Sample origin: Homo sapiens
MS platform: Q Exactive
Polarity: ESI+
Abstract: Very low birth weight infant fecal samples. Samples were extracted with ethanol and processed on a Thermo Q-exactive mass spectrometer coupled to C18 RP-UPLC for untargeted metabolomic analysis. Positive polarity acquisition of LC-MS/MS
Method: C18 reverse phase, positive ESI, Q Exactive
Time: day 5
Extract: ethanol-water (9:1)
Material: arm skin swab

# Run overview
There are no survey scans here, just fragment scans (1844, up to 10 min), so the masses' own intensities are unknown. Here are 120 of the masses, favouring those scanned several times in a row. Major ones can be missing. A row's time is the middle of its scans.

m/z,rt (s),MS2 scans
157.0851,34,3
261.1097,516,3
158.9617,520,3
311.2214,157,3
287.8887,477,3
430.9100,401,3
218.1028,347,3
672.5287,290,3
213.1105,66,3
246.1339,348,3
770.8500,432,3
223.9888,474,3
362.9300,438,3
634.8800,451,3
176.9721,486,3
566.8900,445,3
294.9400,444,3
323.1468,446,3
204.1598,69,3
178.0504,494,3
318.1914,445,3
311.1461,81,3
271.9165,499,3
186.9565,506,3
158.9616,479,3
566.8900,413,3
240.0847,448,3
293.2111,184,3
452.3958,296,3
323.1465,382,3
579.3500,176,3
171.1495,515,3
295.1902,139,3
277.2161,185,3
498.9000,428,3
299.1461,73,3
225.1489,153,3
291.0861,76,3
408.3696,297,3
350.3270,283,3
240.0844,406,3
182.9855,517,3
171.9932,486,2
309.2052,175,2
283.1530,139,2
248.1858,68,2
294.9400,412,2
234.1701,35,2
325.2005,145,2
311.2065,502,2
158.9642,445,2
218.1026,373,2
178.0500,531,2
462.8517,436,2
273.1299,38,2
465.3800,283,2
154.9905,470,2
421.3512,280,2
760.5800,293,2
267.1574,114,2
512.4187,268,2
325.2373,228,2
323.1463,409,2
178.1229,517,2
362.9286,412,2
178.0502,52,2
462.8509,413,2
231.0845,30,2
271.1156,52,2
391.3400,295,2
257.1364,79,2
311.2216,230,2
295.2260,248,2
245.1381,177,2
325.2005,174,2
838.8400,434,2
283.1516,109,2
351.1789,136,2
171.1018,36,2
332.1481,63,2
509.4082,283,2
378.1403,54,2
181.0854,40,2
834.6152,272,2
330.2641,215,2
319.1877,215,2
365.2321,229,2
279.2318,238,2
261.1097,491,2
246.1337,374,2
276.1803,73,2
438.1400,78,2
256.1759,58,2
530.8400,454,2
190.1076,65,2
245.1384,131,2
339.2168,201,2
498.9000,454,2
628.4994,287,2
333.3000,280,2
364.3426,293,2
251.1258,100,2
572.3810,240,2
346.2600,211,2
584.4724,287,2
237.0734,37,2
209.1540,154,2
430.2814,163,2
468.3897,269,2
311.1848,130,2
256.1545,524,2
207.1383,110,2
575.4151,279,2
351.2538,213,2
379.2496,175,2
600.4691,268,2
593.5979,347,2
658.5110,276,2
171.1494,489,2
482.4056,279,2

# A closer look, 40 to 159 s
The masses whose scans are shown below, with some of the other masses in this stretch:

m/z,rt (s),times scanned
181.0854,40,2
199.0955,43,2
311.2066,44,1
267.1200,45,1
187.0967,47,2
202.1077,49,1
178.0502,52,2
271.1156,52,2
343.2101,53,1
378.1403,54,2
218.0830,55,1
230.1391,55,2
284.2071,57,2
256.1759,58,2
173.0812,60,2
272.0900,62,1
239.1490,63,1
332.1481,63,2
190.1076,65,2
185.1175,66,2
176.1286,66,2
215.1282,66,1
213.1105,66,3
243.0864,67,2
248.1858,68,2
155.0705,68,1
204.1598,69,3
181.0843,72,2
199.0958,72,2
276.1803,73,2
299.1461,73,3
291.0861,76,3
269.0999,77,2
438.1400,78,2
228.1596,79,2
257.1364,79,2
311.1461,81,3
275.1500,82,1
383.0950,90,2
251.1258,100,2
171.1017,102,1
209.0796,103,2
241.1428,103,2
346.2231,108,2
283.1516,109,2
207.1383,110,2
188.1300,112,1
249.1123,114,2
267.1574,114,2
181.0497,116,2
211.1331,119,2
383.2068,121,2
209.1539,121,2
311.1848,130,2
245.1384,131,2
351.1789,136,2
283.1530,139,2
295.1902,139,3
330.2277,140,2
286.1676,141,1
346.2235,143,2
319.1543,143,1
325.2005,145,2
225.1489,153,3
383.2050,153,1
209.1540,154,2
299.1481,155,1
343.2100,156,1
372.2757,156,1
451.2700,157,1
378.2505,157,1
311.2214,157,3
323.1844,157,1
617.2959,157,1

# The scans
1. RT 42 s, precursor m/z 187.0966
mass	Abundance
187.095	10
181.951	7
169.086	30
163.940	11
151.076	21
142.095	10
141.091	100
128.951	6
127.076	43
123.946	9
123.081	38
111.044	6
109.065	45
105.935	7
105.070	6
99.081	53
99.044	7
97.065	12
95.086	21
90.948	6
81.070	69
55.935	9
Ion C9H15O4+, likely [M+H]+ of C9H14O4; structure open.
Peak assignments:
- 81.070: C6H9+
- 95.086: C7H11+ (loss of C2H4O4)
- 97.065: C6H9O+ (loss of C3H6O3)
- 99.044: C5H7O2+ (loss of C4H8O2)
- 99.081: C6H11O+ (loss of C3H4O3)
- 105.070: C8H9+
- 109.065: C7H9O+ (loss of C2H6O3)
- 111.044: C6H7O2+ (loss of C3H8O2)
- 123.081: C8H11O+ (loss of CH2O2 + H2O)
- 127.076: C7H11O2+ (loss of C2H4O2)
- 141.091: C8H13O2+ (loss of CH2O2)
- 151.076: C9H11O2+ (loss of 2 H2O)
- 169.086: C9H13O3+ (loss of H2O)
- 187.095: C9H15O4+ (precursor)

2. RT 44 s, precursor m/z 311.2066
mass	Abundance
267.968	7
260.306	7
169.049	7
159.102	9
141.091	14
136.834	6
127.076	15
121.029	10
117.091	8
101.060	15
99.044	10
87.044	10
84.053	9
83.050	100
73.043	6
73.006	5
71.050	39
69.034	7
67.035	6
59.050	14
Ion formula probably C14H31O7+.
Structure candidates for C14H30O7 [M+H]+, most likely first:
- CC(O)COCC(CO)(COCC(C)O)COCC(C)O (0.15)
- other (0.85)
Peak assignments:
- 59.050: C3H7O+
- 69.034: C4H5O+
- 71.050: C4H7O+
- 83.050: C5H7O+
- 87.044: C4H7O2+
- 99.044: C5H7O2+
- 101.060: C5H9O2+
- 117.091: C6H13O2+
- 121.029: C7H5O2+
- 127.076: C7H11O2+
- 141.091: C8H13O2+
- 159.102: C8H15O3+

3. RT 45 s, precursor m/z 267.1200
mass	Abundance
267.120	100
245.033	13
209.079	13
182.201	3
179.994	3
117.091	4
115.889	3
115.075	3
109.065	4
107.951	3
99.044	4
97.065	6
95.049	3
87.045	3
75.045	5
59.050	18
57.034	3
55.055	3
Ion C12H20NaO5+, likely [M+Na]+ of C12H20O5; structure open. This scan alone may not settle the call.
Peak assignments:
- 55.055: C4H7+
- 57.034: C3H5O+
- 59.050: C3H7O+
- 75.045: C3H7O2+
- 87.045: C4H7O2+
- 95.049: C6H7O+
- 97.065: C6H9O+
- 99.044: C5H7O2+
- 109.065: C7H9O+
- 115.075: C6H11O2+
- 117.091: C6H13O2+
- 209.079: C9H14NaO4+ (loss of C3H6O)
- 267.120: C12H20NaO5+ (precursor)

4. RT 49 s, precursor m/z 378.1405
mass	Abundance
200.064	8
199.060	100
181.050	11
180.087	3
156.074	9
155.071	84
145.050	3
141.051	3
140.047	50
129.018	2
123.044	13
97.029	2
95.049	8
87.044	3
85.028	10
Glucosyringic acid, COc1cc(C(=O)O)cc(OC)c1OC1OC(CO)C(O)C(O)C1O or a close isomer (C15H20O10, [M+NH4]+).
Structure candidates for C15H20O10 [M+NH4]+, most likely first:
- Glucosyringic acid, COc1cc(C(=O)O)cc(OC)c1OC1OC(CO)C(O)C(O)C1O (0.40)
- Benzoic acid + 1O, 2MeO, O-Hex, COc1cc(C(=O)OC2OC(CO)C(O)C(O)C2O)cc(OC)c1O (0.12)
- other (0.48)
Peak assignments:
- 85.028: C4H5O2+
- 95.049: C6H7O+
- 123.044: C7H7O2+
- 140.047: C7H8O3+•
- 155.071: C8H11O3+
- 181.050: C9H9O4+
- 199.060: C9H11O5+

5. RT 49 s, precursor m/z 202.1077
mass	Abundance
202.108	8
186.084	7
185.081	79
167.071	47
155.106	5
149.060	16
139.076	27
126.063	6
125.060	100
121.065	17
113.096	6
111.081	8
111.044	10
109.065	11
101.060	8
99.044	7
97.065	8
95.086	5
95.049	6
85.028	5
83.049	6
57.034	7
Composition C9H16NO4+; not identified further.
Peak assignments:
- 57.034: C3H5O+
- 83.049: C5H7O+
- 85.028: C4H5O2+
- 95.049: C6H7O+
- 95.086: C7H11+
- 97.065: C6H9O+
- 99.044: C5H7O2+
- 101.060: C5H9O2+
- 109.065: C7H9O+ (loss of C2H7NO3)
- 111.044: C6H7O2+ (loss of C3H9NO2)
- 111.081: C7H11O+ (loss of C2H5NO3)
- 113.096: C7H13O+ (loss of C2H3NO3)
- 121.065: C8H9O+
- 125.060: C7H9O2+ (loss of C2H7NO2)
- 139.076: C8H11O2+ (loss of CH5NO2)
- 149.060: C9H9O2+ (loss of 2 H2O + NH3)
- 167.071: C9H11O3+ (loss of H2O + NH3)
- 185.081: C9H13O4+ (loss of NH3)
- 202.108: C9H16NO4+ (precursor)

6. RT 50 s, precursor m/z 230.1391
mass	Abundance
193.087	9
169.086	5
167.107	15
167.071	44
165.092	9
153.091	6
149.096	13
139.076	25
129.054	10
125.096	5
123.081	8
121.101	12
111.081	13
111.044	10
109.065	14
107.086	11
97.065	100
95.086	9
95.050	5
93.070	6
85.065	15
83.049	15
Ion C11H20NO4+, likely [M+NH4]+ of C11H16O4; structure open.
Peak assignments:
- 83.049: C5H7O+
- 85.065: C5H9O+
- 93.070: C7H9+
- 95.050: C6H7O+
- 95.086: C7H11+
- 97.065: C6H9O+
- 107.086: C8H11+
- 109.065: C7H9O+
- 111.044: C6H7O2+
- 111.081: C7H11O+
- 121.101: C9H13+
- 123.081: C8H11O+
- 125.096: C8H13O+
- 129.054: C6H9O3+
- 139.076: C8H11O2+ (loss of C3H9NO2)
- 149.096: C10H13O+
- 153.091: C9H13O2+ (loss of C2H7NO2)
- 165.092: C10H13O2+
- 167.071: C9H11O3+
- 167.107: C10H15O2+ (loss of CH5NO2)
- 169.086: C9H13O3+ (loss of C2H7NO)

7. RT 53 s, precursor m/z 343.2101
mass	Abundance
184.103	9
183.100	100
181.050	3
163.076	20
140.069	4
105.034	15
Composition C16H32NaO6+; not identified further.
Peak assignments:
- 105.034: C7H5O+
- 163.076: C10H11O2+
- 183.100: C8H16NaO3+

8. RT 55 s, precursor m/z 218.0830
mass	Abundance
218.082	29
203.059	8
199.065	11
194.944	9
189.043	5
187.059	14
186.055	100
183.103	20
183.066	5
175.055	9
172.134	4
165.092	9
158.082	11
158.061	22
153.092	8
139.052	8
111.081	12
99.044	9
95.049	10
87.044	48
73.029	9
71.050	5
Ion C12H12NO3+, likely [M+H]+ of C12H11NO3; structure open.
Peak assignments:
- 71.050: C4H7O+
- 73.029: C3H5O2+
- 87.044: C4H7O2+
- 95.049: C6H7O+
- 99.044: C5H7O2+
- 158.061: C10H8NO+ (loss of C2H4O2)
- 186.055: C11H8NO2+ (loss of CH4O)
- 218.082: C12H12NO3+ (precursor)

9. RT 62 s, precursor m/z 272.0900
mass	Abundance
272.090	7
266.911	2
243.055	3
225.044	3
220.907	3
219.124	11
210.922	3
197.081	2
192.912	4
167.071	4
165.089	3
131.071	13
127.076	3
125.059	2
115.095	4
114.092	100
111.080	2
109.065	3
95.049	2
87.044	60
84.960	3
Losses from the precursor: C2H8NO4P to 131.071. By mass alone: 87.044 C4H7O2+. Candidate ion formulas, none certain: C8H19NO7P+ 0.14. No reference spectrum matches.

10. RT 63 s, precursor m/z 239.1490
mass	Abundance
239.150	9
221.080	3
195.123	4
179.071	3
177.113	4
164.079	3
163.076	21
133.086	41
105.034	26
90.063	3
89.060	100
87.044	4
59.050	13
Composition C10H23O6+; not identified further. May be an in-source fragment.
Peak assignments:
- 59.050: C3H7O+
- 89.060: C4H9O2+
- 105.034: C7H5O+
- 133.086: C6H13O3+
- 177.113: C8H17O4+ (loss of C2H6O2)
- 239.150: C10H23O6+ (precursor)

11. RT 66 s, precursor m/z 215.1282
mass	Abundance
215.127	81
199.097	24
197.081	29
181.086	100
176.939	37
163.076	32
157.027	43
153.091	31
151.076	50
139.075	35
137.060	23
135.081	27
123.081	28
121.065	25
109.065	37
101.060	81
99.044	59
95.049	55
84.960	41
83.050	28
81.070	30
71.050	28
Ion C11H19O4+, likely [M+H]+ of C11H18O4; structure open.
Peak assignments:
- 71.050: C4H7O+
- 81.070: C6H9+
- 83.050: C5H7O+
- 95.049: C6H7O+
- 99.044: C5H7O2+
- 101.060: C5H9O2+
- 109.065: C7H9O+
- 121.065: C8H9O+
- 123.081: C8H11O+ (loss of C3H8O3)
- 135.081: C9H11O+
- 137.060: C8H9O2+
- 139.075: C8H11O2+ (loss of C3H8O2)
- 151.076: C9H11O2+
- 153.091: C9H13O2+ (loss of C2H6O2)
- 163.076: C10H11O2+
- 181.086: C10H13O3+
- 199.097: C10H15O4+ (loss of CH4)
- 215.127: C11H19O4+ (precursor)

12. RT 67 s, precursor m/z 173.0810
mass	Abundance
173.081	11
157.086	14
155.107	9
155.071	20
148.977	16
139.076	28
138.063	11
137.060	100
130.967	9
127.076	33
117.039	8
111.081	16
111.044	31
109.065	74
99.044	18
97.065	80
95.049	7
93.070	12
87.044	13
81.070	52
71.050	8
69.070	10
Composition C8H13O4+; not identified further.
Peak assignments:
- 69.070: C5H9+
- 71.050: C4H7O+
- 81.070: C6H9+ (loss of C2H4O4)
- 87.044: C4H7O2+ (loss of C4H6O2)
- 93.070: C7H9+ (loss of CH4O4)
- 95.049: C6H7O+ (loss of C2H6O3)
- 97.065: C6H9O+ (loss of C2H4O3)
- 99.044: C5H7O2+ (loss of C3H6O2)
- 109.065: C7H9O+ (loss of CH2O2 + H2O)
- 111.044: C6H7O2+ (loss of C2H6O2)
- 111.081: C7H11O+ (loss of CH2O3)
- 127.076: C7H11O2+ (loss of CH2O2)
- 137.060: C8H9O2+ (loss of 2 H2O)
- 155.071: C8H11O3+ (loss of H2O)
- 173.081: C8H13O4+ (precursor)

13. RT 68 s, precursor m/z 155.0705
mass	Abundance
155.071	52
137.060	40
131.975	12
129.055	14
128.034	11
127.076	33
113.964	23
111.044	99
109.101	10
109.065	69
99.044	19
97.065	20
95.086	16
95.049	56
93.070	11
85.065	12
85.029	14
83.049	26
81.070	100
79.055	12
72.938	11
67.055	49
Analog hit: 2-(hydroxymethyl)benzoic acid | O=C(O)c1ccccc1CO | [M+H]+ | delta +2.0157 | +H2. Likely C8H10O3, observed as [M+H]+. The link is tentative.
Peak assignments:
- 67.055: C5H7+ (loss of C3H4O3)
- 79.055: C6H7+ (loss of C2H4O3)
- 81.070: C6H9+ (loss of C2H2O3)
- 83.049: C5H7O+ (loss of C3H4O2)
- 85.029: C4H5O2+ (loss of C4H6O)
- 85.065: C5H9O+ (loss of C3H2O2)
- 93.070: C7H9+ (loss of CH2O3)
- 95.049: C6H7O+ (loss of C2H4O2)
- 97.065: C6H9O+ (loss of C2H2O2)
- 99.044: C5H7O2+ (loss of C3H4O)
- 109.065: C7H9O+ (loss of CH2O2)
- 111.044: C6H7O2+ (loss of C2H4O)
- 127.076: C7H11O2+ (loss of CO)
- 137.060: C8H9O2+ (loss of H2O)
- 155.071: C8H11O3+ (precursor)

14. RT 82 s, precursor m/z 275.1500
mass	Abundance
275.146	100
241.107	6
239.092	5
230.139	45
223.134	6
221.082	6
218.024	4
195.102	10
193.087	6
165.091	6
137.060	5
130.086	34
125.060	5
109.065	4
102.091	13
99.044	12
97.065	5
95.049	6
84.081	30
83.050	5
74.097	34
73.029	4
By mass alone: 109.065 C7H9O+, 99.044 C5H7O2+, 84.081 C5H10N+, 83.050 C5H7O+, 74.097 C4H12N+, 73.029 C3H5O2+. Often a marker: 84.081 (lysine or pipecolate immonium); isomers are possible. No formula scored well. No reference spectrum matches.

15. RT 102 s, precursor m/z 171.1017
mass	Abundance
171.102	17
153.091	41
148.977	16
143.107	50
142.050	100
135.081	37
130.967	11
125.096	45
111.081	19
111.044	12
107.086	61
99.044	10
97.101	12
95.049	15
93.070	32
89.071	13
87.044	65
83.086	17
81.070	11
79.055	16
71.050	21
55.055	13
Ion C9H15O3+, likely [M+H]+ of C9H14O3; structure open.
Peak assignments:
- 55.055: C4H7+
- 71.050: C4H7O+
- 79.055: C6H7+ (loss of C3H8O3)
- 81.070: C6H9+ (loss of C3H6O3)
- 83.086: C6H11+ (loss of C3H4O3)
- 87.044: C4H7O2+ (loss of C5H8O)
- 93.070: C7H9+ (loss of C2H6O3)
- 95.049: C6H7O+ (loss of C3H8O2)
- 97.101: C7H13+ (loss of C2H2O3)
- 99.044: C5H7O2+ (loss of C4H8O)
- 107.086: C8H11+ (loss of CH2O2 + H2O)
- 111.044: C6H7O2+ (loss of C3H8O)
- 111.081: C7H11O+ (loss of C2H4O2)
- 125.096: C8H13O+ (loss of CH2O2)
- 135.081: C9H11O+ (loss of 2 H2O)
- 143.107: C8H15O2+ (loss of CO)
- 153.091: C9H13O2+ (loss of H2O)
- 171.102: C9H15O3+ (precursor)

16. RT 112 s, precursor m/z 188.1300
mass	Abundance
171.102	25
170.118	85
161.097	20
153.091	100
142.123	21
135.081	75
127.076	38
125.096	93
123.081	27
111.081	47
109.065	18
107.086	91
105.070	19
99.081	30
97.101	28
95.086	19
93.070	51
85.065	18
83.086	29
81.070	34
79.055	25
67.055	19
Ion C9H18NO3+, likely [M+H]+ of C9H17NO3; structure open.
Peak assignments:
- 67.055: C5H7+
- 79.055: C6H7+
- 81.070: C6H9+
- 83.086: C6H11+
- 85.065: C5H9O+
- 93.070: C7H9+
- 95.086: C7H11+ (loss of C2H7NO3)
- 97.101: C7H13+ (loss of C2H5NO3)
- 99.081: C6H11O+ (loss of C3H7NO2)
- 105.070: C8H9+
- 107.086: C8H11+
- 109.065: C7H9O+
- 111.081: C7H11O+ (loss of C2H7NO2)
- 123.081: C8H11O+
- 125.096: C8H13O+ (loss of CH5NO2)
- 127.076: C7H11O2+ (loss of C2H7NO)
- 135.081: C9H11O+ (loss of 2 H2O + NH3)
- 142.123: C8H16NO+ (loss of CH2O2)
- 153.091: C9H13O2+ (loss of H2O + NH3)
- 170.118: C9H16NO2+ (loss of H2O)
- 171.102: C9H15O3+ (loss of NH3)

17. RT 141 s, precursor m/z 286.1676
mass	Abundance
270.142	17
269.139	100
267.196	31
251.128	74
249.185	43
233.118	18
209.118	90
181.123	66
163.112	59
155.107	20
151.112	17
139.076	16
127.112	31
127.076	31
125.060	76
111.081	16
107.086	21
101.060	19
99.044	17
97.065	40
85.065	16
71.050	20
By mass alone: 107.086 C8H11+, 71.050 C4H7O+. No formula scored well. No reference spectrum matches.

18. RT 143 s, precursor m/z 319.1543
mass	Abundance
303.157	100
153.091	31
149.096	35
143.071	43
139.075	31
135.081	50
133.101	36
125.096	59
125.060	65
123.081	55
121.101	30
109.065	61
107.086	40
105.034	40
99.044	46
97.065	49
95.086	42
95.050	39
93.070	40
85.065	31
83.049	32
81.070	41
By mass alone: 133.101 C10H13+, 123.081 C8H11O+, 121.101 C9H13+, 107.086 C8H11+, 99.044 C5H7O2+, 95.086 C7H11+, 95.050 C6H7O+, 93.070 C7H9+, 81.070 C6H9+. No formula scored well. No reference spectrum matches.

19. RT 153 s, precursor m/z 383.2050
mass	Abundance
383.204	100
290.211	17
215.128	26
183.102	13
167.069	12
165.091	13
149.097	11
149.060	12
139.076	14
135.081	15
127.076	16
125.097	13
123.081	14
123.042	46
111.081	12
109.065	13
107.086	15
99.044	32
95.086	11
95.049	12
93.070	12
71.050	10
Tentatively Tributyl citrate, CCCCOC(=O)CC(O)(CC(=O)OCCCC)C(=O)OCCCC (C18H32O7, [M+Na]+). This spectrum alone may not be enough to confirm it.
Structure candidates for C18H32O7 [M+Na]+, most likely first:
- Tributyl citrate, CCCCOC(=O)CC(O)(CC(=O)OCCCC)C(=O)OCCCC (0.54)
- other (0.46)
Peak assignments:
- 71.050: C4H7O+
- 93.070: C7H9+
- 95.049: C6H7O+
- 95.086: C7H11+
- 99.044: C5H7O2+
- 107.086: C8H11+
- 109.065: C7H9O+
- 111.081: C7H11O+
- 123.042: C5H8NaO2+
- 123.081: C8H11O+
- 125.097: C8H13O+
- 127.076: C7H11O2+
- 135.081: C9H11O+
- 139.076: C8H11O2+
- 149.060: C9H9O2+
- 149.097: C10H13O+
- 165.091: C10H13O2+
- 183.102: C10H15O3+
- 215.128: C11H19O4+
- 383.204: C18H32NaO7+ (precursor)

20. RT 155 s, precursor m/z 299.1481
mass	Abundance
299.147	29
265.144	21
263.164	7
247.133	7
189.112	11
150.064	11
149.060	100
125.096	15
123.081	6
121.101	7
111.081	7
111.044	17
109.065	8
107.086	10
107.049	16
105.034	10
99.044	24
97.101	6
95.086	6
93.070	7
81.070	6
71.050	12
Ion C15H23O6+, likely [M+H]+ of C15H22O6; structure open.
Structure candidates for C15H22O6 [M+H]+, most likely first:
- 2-[2-[2-(2-hydroxyethoxy)ethoxy]ethoxy]ethyl benzoate, O=C(OCCOCCOCCOCCO)c1ccccc1 (0.49)
- O=C(c1ccccc1)C(O)COCCOCCOCCO (0.04)
- other (0.47)
Peak assignments:
- 71.050: C4H7O+
- 81.070: C6H9+
- 93.070: C7H9+
- 95.086: C7H11+
- 97.101: C7H13+
- 99.044: C5H7O2+
- 105.034: C7H5O+
- 107.049: C7H7O+
- 107.086: C8H11+
- 109.065: C7H9O+
- 111.044: C6H7O2+
- 111.081: C7H11O+
- 121.101: C9H13+
- 123.081: C8H11O+
- 125.096: C8H13O+
- 149.060: C9H9O2+
- 189.112: C9H17O4+
- 299.147: C15H23O6+ (precursor)

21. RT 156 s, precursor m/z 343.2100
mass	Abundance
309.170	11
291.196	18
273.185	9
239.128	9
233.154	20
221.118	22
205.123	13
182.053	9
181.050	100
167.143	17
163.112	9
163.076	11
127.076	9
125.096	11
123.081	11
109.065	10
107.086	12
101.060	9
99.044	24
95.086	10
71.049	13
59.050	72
Ion C18H31O6+, likely [M+H]+ of C18H30O6; structure open.
Peak assignments:
- 59.050: C3H7O+
- 71.049: C4H7O+
- 95.086: C7H11+
- 99.044: C5H7O2+
- 101.060: C5H9O2+
- 107.086: C8H11+
- 109.065: C7H9O+
- 123.081: C8H11O+
- 125.096: C8H13O+
- 127.076: C7H11O2+
- 163.076: C10H11O2+
- 163.112: C11H15O+
- 167.143: C11H19O+
- 181.050: C9H9O4+
- 233.154: C15H21O2+
- 239.128: C13H19O4+
- 309.170: C17H25O5+

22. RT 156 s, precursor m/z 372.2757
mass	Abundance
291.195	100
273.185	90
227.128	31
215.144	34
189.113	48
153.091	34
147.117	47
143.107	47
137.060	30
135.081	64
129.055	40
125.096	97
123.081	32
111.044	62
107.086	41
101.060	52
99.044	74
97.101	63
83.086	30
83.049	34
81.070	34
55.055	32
Ion C20H38NO5+, likely [M+NH4]+ of C20H34O5; structure open. This scan alone may not settle the call.
Peak assignments:
- 55.055: C4H7+
- 81.070: C6H9+
- 83.049: C5H7O+
- 83.086: C6H11+
- 97.101: C7H13+
- 99.044: C5H7O2+
- 101.060: C5H9O2+
- 107.086: C8H11+
- 111.044: C6H7O2+
- 123.081: C8H11O+
- 125.096: C8H13O+
- 129.055: C6H9O3+
- 135.081: C9H11O+
- 137.060: C8H9O2+
- 143.107: C8H15O2+
- 147.117: C11H15+
- 153.091: C9H13O2+
- 189.113: C9H17O4+
- 227.128: C12H19O4+
- 273.185: C18H25O2+
- 291.195: C18H27O3+

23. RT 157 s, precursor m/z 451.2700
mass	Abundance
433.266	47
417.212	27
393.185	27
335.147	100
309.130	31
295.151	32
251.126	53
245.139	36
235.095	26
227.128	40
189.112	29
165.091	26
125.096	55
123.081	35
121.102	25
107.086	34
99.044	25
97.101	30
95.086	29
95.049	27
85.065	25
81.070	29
By mass alone: 121.102 C9H13+, 107.086 C8H11+, 97.101 C7H13+, 95.086 C7H11+, 81.070 C6H9+. No formula scored well. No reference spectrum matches.

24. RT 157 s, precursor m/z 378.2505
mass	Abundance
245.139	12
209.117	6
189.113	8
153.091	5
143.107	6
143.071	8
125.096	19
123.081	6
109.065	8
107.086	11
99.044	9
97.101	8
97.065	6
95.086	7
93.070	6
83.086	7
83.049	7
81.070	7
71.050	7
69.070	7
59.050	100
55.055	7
Appears at about the same time as scan 19, and together they fit one molecule, C18H32O7, as [M+Na]+ there and [M+NH4]+ here. The ion is then C18H36NO7+.
Peak assignments:
- 55.055: C4H7+
- 59.050: C3H7O+
- 69.070: C5H9+
- 71.050: C4H7O+
- 81.070: C6H9+
- 83.049: C5H7O+
- 83.086: C6H11+
- 93.070: C7H9+
- 95.086: C7H11+
- 97.065: C6H9O+
- 97.101: C7H13+
- 99.044: C5H7O2+
- 107.086: C8H11+
- 109.065: C7H9O+
- 123.081: C8H11O+
- 125.096: C8H13O+
- 143.071: C7H11O3+
- 143.107: C8H15O2+
- 153.091: C9H13O2+
- 189.113: C9H17O4+
- 245.139: C12H21O5+

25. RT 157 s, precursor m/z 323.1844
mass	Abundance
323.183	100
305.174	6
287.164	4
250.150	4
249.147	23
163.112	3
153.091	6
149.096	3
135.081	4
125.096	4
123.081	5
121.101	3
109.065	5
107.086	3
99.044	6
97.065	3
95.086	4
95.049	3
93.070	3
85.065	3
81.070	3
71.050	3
Losses from the precursor: H2O to 305.174, 2 H2O to 287.164. By mass alone: 163.112 C11H15O+, 121.101 C9H13+, 107.086 C8H11+, 95.086 C7H11+, 93.070 C7H9+, 81.070 C6H9+, 71.050 C4H7O+. Candidate ion formulas, none certain: C16H28NaO5+ 0.14. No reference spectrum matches.

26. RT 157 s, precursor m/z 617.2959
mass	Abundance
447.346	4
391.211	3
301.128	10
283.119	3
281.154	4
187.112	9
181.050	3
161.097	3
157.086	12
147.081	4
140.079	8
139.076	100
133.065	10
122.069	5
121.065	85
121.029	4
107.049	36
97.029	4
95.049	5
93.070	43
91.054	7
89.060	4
Ion formula probably C33H45O11+.
Peak assignments:
- 91.054: C7H7+
- 93.070: C7H9+
- 95.049: C6H7O+
- 107.049: C7H7O+
- 121.065: C8H9O+
- 133.065: C9H9O+
- 139.076: C8H11O2+
- 147.081: C10H11O+
- 157.086: C8H13O3+
- 187.112: C13H15O+
- 281.154: C19H21O2+
- 301.128: C14H21O7+

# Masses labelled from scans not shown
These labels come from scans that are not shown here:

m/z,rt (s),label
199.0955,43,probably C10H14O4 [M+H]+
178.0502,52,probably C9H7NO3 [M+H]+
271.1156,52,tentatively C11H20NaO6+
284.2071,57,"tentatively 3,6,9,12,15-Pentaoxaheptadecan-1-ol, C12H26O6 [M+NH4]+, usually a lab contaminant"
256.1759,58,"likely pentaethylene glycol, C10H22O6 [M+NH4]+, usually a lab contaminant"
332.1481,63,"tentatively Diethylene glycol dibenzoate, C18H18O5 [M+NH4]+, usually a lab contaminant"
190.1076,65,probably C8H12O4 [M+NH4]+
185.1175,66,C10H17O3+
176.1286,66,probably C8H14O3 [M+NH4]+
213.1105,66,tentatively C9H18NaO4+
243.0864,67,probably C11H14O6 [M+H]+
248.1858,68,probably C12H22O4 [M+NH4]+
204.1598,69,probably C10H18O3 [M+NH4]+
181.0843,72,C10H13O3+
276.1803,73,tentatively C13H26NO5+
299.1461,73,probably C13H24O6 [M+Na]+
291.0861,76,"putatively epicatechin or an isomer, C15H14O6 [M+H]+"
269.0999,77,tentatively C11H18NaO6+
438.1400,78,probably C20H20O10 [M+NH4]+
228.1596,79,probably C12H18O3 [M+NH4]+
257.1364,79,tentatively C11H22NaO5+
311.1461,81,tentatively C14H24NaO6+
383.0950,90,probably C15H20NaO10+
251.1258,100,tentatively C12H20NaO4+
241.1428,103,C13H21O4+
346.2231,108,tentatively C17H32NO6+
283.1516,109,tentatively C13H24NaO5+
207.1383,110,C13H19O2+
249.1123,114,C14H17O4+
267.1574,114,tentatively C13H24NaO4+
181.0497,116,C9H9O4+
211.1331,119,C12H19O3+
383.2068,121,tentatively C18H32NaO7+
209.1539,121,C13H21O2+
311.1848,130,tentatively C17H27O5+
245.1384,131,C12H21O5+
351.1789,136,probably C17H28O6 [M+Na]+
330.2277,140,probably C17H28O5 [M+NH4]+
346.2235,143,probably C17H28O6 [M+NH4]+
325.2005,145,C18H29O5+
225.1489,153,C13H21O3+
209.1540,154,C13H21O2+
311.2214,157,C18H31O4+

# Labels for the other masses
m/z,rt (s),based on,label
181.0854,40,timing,probably [M+H-H2O]+ of the molecule that gives 199.0955 (C10H14O4)
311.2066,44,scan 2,tentatively C14H31O7+
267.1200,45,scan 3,probably C12H20O5 [M+Na]+
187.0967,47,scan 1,probably C9H14O4 [M+H]+
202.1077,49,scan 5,C9H16NO4+
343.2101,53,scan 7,C16H32NaO6+
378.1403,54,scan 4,"Glucosyringic acid or an isomer, C15H20O10 [M+NH4]+"
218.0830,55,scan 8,probably C12H11NO3 [M+H]+
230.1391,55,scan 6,probably C11H16O4 [M+NH4]+
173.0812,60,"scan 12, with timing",probably [M+H]+ of the molecule that gives 190.1076 (C8H12O4)
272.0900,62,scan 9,unknown
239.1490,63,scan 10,C10H23O6+
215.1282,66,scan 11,probably C11H18O4 [M+H]+
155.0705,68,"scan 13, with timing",probably [M+H-H2O]+ of the molecule that gives 190.1076 (C8H12O4)
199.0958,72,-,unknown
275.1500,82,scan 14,unknown
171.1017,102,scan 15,probably C9H14O3 [M+H]+
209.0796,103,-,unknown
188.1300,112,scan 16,probably C9H17NO3 [M+H]+
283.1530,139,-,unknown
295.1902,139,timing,probably [M+H-H2O]+ of the molecule that gives 330.2277 (C17H28O5)
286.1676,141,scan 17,unknown
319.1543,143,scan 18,unknown
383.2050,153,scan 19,"tentatively Tributyl citrate, C18H32O7 [M+Na]+, usually a lab contaminant"
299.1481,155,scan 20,probably C15H22O6 [M+H]+
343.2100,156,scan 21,probably C18H30O6 [M+H]+
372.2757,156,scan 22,probably C20H34O5 [M+NH4]+
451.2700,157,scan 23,unknown
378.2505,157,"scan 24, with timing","probably [M+NH4]+ of the molecule that gives 383.2050 (tentatively Tributyl citrate), usually a lab contaminant"
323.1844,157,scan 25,unknown
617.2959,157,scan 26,tentatively C33H45O11+

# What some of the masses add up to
- At 43 s, 2 masses probably come from one molecule, C10H14O4: 199.0955 [M+H]+ and 181.0854 [M+H-H2O]+.
- At 65 s, 3 masses probably come from one molecule, C8H12O4: 190.1076 [M+NH4]+, 173.0812 [M+H]+ and 155.0705 [M+H-H2O]+.
- At 140 s, 2 masses probably come from one molecule, C17H28O5: 330.2277 [M+NH4]+ and 295.1902 [M+H-H2O]+.
- At 153 s, 2 masses probably come from one molecule, tentatively Tributyl citrate (C18H32O7), usually a lab contaminant: 383.2050 [M+Na]+ and 378.2505 [M+NH4]+.